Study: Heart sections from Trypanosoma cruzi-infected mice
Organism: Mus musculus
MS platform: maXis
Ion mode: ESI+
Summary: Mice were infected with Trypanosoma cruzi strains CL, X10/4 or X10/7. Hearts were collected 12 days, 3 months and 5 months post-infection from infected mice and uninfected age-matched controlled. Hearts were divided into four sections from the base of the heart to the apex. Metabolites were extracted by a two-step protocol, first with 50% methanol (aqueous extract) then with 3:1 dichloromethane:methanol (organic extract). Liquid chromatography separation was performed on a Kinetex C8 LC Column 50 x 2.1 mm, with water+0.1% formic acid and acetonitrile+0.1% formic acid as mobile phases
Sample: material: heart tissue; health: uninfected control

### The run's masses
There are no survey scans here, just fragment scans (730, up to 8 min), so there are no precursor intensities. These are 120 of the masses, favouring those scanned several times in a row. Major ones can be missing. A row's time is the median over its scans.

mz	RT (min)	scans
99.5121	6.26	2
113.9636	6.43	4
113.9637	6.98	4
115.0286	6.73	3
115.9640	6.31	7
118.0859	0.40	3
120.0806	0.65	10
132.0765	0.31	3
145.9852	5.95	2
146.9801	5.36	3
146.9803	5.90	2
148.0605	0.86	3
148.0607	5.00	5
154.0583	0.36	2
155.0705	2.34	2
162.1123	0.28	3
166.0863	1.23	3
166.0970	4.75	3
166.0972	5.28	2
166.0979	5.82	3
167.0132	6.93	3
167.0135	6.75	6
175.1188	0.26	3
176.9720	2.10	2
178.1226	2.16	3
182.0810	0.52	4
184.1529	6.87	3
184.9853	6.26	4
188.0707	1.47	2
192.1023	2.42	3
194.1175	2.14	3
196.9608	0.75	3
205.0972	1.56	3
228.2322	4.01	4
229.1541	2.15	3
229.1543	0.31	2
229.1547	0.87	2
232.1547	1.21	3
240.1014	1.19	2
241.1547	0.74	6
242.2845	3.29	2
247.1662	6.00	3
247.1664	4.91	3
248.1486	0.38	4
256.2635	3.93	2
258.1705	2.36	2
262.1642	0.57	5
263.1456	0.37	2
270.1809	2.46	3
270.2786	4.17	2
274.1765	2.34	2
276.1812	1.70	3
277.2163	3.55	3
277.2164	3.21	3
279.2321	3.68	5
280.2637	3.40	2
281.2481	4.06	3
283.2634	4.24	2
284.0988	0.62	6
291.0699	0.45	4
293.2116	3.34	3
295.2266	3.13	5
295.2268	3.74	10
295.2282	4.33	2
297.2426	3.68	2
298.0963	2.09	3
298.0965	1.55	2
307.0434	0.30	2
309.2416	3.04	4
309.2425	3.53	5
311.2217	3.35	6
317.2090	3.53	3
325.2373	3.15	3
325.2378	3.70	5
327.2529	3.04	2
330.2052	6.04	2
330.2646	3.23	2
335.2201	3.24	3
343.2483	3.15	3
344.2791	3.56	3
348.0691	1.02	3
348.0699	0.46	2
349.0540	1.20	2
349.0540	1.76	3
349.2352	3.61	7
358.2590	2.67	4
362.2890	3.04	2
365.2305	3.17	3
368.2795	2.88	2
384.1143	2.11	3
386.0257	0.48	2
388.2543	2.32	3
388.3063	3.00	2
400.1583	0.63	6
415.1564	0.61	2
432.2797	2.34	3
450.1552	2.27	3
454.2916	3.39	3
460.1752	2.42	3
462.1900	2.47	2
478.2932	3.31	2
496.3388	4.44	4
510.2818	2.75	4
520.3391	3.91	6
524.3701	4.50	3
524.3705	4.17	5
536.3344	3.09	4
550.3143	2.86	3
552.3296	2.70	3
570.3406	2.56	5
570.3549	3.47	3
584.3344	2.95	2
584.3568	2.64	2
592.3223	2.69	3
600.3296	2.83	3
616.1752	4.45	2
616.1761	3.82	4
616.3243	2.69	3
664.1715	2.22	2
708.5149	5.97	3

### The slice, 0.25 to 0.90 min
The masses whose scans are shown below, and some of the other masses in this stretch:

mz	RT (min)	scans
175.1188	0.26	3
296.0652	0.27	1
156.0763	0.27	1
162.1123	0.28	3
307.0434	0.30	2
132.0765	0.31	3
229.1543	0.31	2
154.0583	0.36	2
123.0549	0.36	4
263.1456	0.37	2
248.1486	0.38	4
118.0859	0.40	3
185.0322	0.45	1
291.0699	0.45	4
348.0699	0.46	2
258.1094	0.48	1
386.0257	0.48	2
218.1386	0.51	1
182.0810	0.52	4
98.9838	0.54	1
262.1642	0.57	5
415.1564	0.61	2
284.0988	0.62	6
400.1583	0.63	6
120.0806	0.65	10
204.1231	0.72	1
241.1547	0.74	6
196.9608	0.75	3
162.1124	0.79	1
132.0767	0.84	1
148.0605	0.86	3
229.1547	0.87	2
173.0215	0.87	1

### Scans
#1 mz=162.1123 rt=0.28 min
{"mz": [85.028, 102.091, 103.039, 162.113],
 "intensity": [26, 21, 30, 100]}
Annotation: The ion is C7H16NO3+. Estimated probability 1.00.
Peak assignments:
  162.113 C7H16NO3+ precursor
  103.039 C4H7O3+ loss of C3H9N
  102.091 C5H12NO+ loss of C2H4O2
  85.028 C4H5O2+

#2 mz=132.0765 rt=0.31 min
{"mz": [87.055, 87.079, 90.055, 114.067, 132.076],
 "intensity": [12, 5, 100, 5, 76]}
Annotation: The ion is C4H10N3O2+. Estimated probability 1.00. Likely class: Carboxylic acids and derivatives.
Peak assignments:
  132.076 C4H10N3O2+ precursor
  114.067 C4H8N3O+ loss of H2O
  90.055 C3H8NO2+ loss of CH2N2
  87.055 C3H7N2O+ loss of CH3NO

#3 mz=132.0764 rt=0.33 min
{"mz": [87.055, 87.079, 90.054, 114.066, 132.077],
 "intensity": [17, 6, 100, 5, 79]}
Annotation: The ion is C4H10N3O2+. Estimated probability 1.00.
Peak assignments:
  132.077 C4H10N3O2+ precursor
  114.066 C4H8N3O+ loss of H2O
  90.054 C3H8NO2+ loss of CH2N2
  87.055 C3H7N2O+ loss of CH3NO

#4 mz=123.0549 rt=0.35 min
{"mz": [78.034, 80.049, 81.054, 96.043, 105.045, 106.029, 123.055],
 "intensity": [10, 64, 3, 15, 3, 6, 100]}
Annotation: Best structure, with high confidence: Nicotinamide, NC(=O)c1cccnc1 (C6H6N2O, [M+H]+). Estimated probability 0.91. Likely class: Pyridines and derivatives.
Ranked candidates for C6H6N2O [M+H]+:
  Nicotinamide, NC(=O)c1cccnc1 (91%)
  other (9%)
Peak assignments:
  123.055 C6H7N2O+ precursor
  106.029 C6H4NO+ loss of NH3
  105.045 C6H5N2+ loss of H2O
  96.043 C5H6NO+ loss of HCN
  80.049 C5H6N+ loss of HNCO
  78.034 C5H4N+ loss of CH3NO

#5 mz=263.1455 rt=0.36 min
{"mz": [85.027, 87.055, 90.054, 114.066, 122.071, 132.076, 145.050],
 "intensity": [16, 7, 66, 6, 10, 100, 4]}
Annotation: The ion is C8H19N6O4+. Estimated probability 1.00.
Peak assignments:
  132.076 C4H10N3O2+
  122.071 C6H8N3+
  114.066 C4H8N3O+
  90.054 C3H8NO2+
  87.055 C3H7N2O+
  85.027 C4H5O2+

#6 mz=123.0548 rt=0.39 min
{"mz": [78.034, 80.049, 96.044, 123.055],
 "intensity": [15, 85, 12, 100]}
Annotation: Best structure, with high confidence: Nicotinamide, NC(=O)c1cccnc1 (C6H6N2O, [M+H]+). Estimated probability 0.91. Likely class: Pyridines and derivatives.
Ranked candidates for C6H6N2O [M+H]+:
  Nicotinamide, NC(=O)c1cccnc1 (91%)
  other (9%)
Peak assignments:
  123.055 C6H7N2O+ precursor
  96.044 C5H6NO+ loss of HCN
  80.049 C5H6N+ loss of HNCO
  78.034 C5H4N+ loss of CH3NO

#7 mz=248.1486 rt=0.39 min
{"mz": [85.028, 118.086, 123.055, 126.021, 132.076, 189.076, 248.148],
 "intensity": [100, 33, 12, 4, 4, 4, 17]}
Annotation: [M+H]+ of CAR 4:0;O, C11H21NO5 (rule-based lipid annotation). Only the carbons, unsaturation and extra oxygens of the chain are known.
Peak assignments:
  248.148 C11H22NO5+ precursor
  189.076 C8H13O5+ loss of C3H9N
  118.086 C5H12NO2+
  85.028 C4H5O2+

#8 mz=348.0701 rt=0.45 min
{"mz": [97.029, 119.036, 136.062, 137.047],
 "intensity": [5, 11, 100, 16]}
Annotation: C10H14N5O7P, seen as [M+H]+. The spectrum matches adenosine 5'-monophosphate, Nc1ncnc2c1ncn2C1OC(COP(=O)(O)O)C(O)C1O (MSI level 2). Alternative with the same formula: 3'-AMP (Nc1ncnc2c1ncn2C1OC(CO)C(OP(=O)(O)O)C1O).
Peak assignments:
  97.029 C5H5O2+

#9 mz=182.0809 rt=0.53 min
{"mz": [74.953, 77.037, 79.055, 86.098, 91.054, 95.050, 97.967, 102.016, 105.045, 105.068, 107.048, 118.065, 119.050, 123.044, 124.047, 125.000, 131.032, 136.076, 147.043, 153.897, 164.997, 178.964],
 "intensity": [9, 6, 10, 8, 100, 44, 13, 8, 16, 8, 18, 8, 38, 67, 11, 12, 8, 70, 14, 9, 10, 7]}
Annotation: Formula C9H11NO3, ion [M+H]+. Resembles Tyrosine (NC(Cc1ccc(O)cc1)C(=O)O) but not peak for peak; possibly an isomer.
Peak assignments:
  147.043 C9H7O2+ loss of H2O + NH3
  136.076 C8H10NO+ loss of CH2O2
  123.044 C7H7O2+ loss of C2H5NO
  119.050 C8H7O+ loss of CH5NO2
  118.065 C8H8N+ loss of CH2O2 + H2O
  107.048 C7H7O+ loss of C2H5NO2
  95.050 C6H7O+ loss of C3H5NO2
  91.054 C7H7+ loss of C2H5NO3
  77.037 C6H5+

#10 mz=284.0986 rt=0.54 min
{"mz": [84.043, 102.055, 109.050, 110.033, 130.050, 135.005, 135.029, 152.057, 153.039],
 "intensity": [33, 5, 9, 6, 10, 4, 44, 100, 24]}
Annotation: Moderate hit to Guanosine, C(O)C1OC(n2cnc3c(=O)[nH]c(N)nc32)C(O)C1O; C10H13N5O5 as [M+H]+. The formula is firmer than the structure.
Peak assignments:
  152.057 C5H6N5O+
  135.029 C4H7O5+

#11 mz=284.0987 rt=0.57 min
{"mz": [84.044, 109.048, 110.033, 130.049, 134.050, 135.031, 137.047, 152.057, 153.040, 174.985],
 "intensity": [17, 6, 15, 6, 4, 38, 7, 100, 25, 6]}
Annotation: Likely formula C10H13N5O5 ([M+H]+, ion C10H14N5O5+). Estimated probability 0.94.
Ranked candidates for C10H13N5O5 [M+H]+:
  Guanosine, Nc1nc2c(ncn2C2OC(CO)C(O)C2O)c(=O)[nH]1 (41%)
  other (59%)
Peak assignments:
  153.040 C5H5N4O2+
  152.057 C5H6N5O+
  137.047 C5H5N4O+
  135.031 C5H3N4O+
  130.049 C5H8NO3+
  84.044 C4H6NO+

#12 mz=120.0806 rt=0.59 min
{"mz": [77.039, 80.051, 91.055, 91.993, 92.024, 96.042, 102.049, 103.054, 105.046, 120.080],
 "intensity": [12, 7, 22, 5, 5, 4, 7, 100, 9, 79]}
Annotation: The ion is C8H10N+. Estimated probability 1.00.
Peak assignments:
  120.080 C8H10N+ precursor
  103.054 C8H7+ loss of NH3
  91.055 C7H7+ loss of CH3N
  77.039 C6H5+ loss of C2H5N

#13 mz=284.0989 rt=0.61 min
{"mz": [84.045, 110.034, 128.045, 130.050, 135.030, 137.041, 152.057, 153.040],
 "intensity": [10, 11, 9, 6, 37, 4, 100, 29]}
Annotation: Likely formula C10H13N5O5 ([M+H]+, ion C10H14N5O5+). Estimated probability 0.96. Likely class: Purine nucleosides.
Ranked candidates for C10H13N5O5 [M+H]+:
  Guanosine, Nc1nc2c(ncn2C2OC(CO)C(O)C2O)c(=O)[nH]1 (41%)
  other (59%)
Peak assignments:
  153.040 C5H5N4O2+
  152.057 C5H6N5O+
  135.030 C5H3N4O+
  130.050 C5H8NO3+
  128.045 C4H6N3O2+
  110.034 C4H4N3O+
  84.045 C4H6NO+

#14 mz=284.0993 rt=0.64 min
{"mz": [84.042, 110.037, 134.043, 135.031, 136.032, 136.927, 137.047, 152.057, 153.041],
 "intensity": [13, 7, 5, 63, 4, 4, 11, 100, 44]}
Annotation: Likely formula C10H13N5O5 ([M+H]+, ion C10H14N5O5+). Estimated probability 0.94.
Ranked candidates for C10H13N5O5 [M+H]+:
  Guanosine, Nc1nc2c(ncn2C2OC(CO)C(O)C2O)c(=O)[nH]1 (41%)
  other (59%)
Peak assignments:
  153.041 C5H5N4O2+
  152.057 C5H6N5O+
  135.031 C5H3N4O+

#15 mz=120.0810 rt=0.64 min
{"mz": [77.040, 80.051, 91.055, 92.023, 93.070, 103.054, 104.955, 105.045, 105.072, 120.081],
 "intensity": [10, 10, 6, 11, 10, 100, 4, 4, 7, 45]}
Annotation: The ion is C8H10N+. Estimated probability 1.00.
Peak assignments:
  120.081 C8H10N+ precursor
  103.054 C8H7+ loss of NH3
  93.070 C7H9+ loss of HCN
  91.055 C7H7+ loss of CH3N

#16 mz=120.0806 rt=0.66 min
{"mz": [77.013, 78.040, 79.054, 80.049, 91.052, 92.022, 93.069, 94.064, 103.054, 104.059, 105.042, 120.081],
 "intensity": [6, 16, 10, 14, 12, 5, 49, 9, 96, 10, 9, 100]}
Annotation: The ion is C8H10N+. Estimated probability 1.00.
Peak assignments:
  120.081 C8H10N+ precursor
  103.054 C8H7+ loss of NH3
  93.069 C7H9+ loss of HCN
  80.049 C5H6N+ loss of C3H4
  79.054 C6H7+ loss of C2H3N

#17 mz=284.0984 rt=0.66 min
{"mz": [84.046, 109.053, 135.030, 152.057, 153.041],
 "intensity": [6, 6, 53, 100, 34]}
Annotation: Likely formula C10H13N5O5 ([M+H]+, ion C10H14N5O5+). Estimated probability 0.95.
Ranked candidates for C10H13N5O5 [M+H]+:
  Guanosine, Nc1nc2c(ncn2C2OC(CO)C(O)C2O)c(=O)[nH]1 (41%)
  other (59%)
Peak assignments:
  153.041 C5H5N4O2+
  152.057 C5H6N5O+
  135.030 C5H3N4O+

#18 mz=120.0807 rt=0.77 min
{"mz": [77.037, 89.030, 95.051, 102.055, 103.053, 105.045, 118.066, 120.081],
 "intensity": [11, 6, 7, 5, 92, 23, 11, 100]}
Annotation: The ion is C8H10N+. Estimated probability 1.00.
Peak assignments:
  120.081 C8H10N+ precursor
  103.053 C8H7+ loss of NH3

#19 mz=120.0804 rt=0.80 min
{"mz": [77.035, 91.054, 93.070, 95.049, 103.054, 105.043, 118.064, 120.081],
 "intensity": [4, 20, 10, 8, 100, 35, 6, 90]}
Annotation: The ion is C8H10N+. Estimated probability 1.00.
Peak assignments:
  120.081 C8H10N+ precursor
  103.054 C8H7+ loss of NH3
  93.070 C7H9+ loss of HCN
  91.054 C7H7+ loss of CH3N

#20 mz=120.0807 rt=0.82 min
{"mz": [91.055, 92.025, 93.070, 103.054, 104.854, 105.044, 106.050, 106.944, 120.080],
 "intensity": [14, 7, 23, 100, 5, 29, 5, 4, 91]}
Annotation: The ion is C8H10N+. Estimated probability 1.00.
Peak assignments:
  120.080 C8H10N+ precursor
  103.054 C8H7+ loss of NH3
  93.070 C7H9+ loss of HCN
  91.055 C7H7+ loss of CH3N

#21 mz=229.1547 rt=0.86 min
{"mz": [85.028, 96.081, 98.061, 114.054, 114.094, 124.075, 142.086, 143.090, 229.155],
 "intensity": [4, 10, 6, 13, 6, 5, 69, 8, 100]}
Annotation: [M]+ of C11H21N2O3; best candidate, uncertain: Tmap, CC(C(=O)N1CCCC1C(=O)[O-])[N+](C)(C)C. Estimated probability 0.65.
Ranked candidates:
  Tmap, CC(C(=O)N1CCCC1C(=O)[O-])[N+](C)(C)C as [M]+ (65%)
  C[N+](C)(C)CCC(=O)N1CCCC1C(=O)O as [M]+ (in silico) (3%)
  other (32%)
Peak assignments:
  229.155 C11H21N2O3+ precursor
  142.086 C7H12NO2+ loss of C4H9NO
  124.075 C7H10NO+
  114.054 C5H8NO2+
  98.061 C5H8NO+
  96.081 C6H10N+
  85.028 C4H5O2+

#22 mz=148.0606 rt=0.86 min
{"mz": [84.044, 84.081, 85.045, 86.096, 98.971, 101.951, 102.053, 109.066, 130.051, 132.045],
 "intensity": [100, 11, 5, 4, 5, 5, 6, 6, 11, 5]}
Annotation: [M+H]+ of C5H9NO4, probably glutamic acid, NC(CCC(=O)O)C(=O)O. A better scan would help confirm this. Estimated probability 0.87.
Ranked candidates for C5H9NO4 [M+H]+:
  glutamic acid, NC(CCC(=O)O)C(=O)O (87%)
  other (13%)
Peak assignments:
  130.051 C5H8NO3+ loss of H2O
  84.044 C4H6NO+ loss of CH2O2 + H2O

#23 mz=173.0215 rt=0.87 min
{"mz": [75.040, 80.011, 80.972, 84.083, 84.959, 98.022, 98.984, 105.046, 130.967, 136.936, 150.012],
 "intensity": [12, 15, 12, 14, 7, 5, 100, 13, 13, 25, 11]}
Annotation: Likely formula C3H9O6P ([M+H]+, ion C3H10O6P+).

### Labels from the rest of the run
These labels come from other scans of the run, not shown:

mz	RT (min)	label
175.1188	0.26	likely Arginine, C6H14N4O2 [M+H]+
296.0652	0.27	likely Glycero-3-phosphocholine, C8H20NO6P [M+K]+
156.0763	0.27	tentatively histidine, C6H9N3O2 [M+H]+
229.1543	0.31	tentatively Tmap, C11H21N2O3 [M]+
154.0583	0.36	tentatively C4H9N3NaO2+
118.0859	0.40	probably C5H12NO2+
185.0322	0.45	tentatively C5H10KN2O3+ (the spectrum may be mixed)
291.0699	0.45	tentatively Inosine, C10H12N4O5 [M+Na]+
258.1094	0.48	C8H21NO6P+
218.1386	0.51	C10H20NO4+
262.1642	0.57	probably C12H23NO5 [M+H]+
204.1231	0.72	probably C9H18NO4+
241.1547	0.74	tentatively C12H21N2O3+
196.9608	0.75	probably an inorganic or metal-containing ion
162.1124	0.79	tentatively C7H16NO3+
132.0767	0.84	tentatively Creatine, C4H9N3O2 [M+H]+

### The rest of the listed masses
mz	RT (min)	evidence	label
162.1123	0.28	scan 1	C7H16NO3+
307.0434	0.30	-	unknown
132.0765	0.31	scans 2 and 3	C4H10N3O2+
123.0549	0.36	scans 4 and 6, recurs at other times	Nicotinamide, C6H6N2O [M+H]+ (perhaps background, or a peak's tail)
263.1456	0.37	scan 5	C8H19N6O4+
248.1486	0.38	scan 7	CAR 4:0;O, C11H21NO5 [M+H]+
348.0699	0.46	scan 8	putatively adenosine 5'-monophosphate or an isomer, C10H14N5O7P [M+H]+
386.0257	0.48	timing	probably [M+K]+ of the molecule that gives 348.0699 (putatively adenosine 5'-monophosphate or an isomer)
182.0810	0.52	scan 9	tentatively Tyrosine or an isomer, C9H11NO3 [M+H]+
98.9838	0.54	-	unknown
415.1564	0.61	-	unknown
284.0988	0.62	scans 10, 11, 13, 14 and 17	tentatively Guanosine or an isomer, C10H13N5O5 [M+H]+
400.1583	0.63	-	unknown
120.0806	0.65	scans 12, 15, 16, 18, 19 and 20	C8H10N+
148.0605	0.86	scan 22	likely glutamic acid, C5H9NO4 [M+H]+
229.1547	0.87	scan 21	tentatively Tmap, C11H21N2O3 [M]+
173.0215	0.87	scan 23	probably C3H9O6P [M+H]+

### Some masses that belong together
- At 0.46 min, 2 masses probably come from one molecule, putatively adenosine 5'-monophosphate or an isomer (C10H14N5O7P): 348.0699 [M+H]+ and 386.0257 [M+K]+.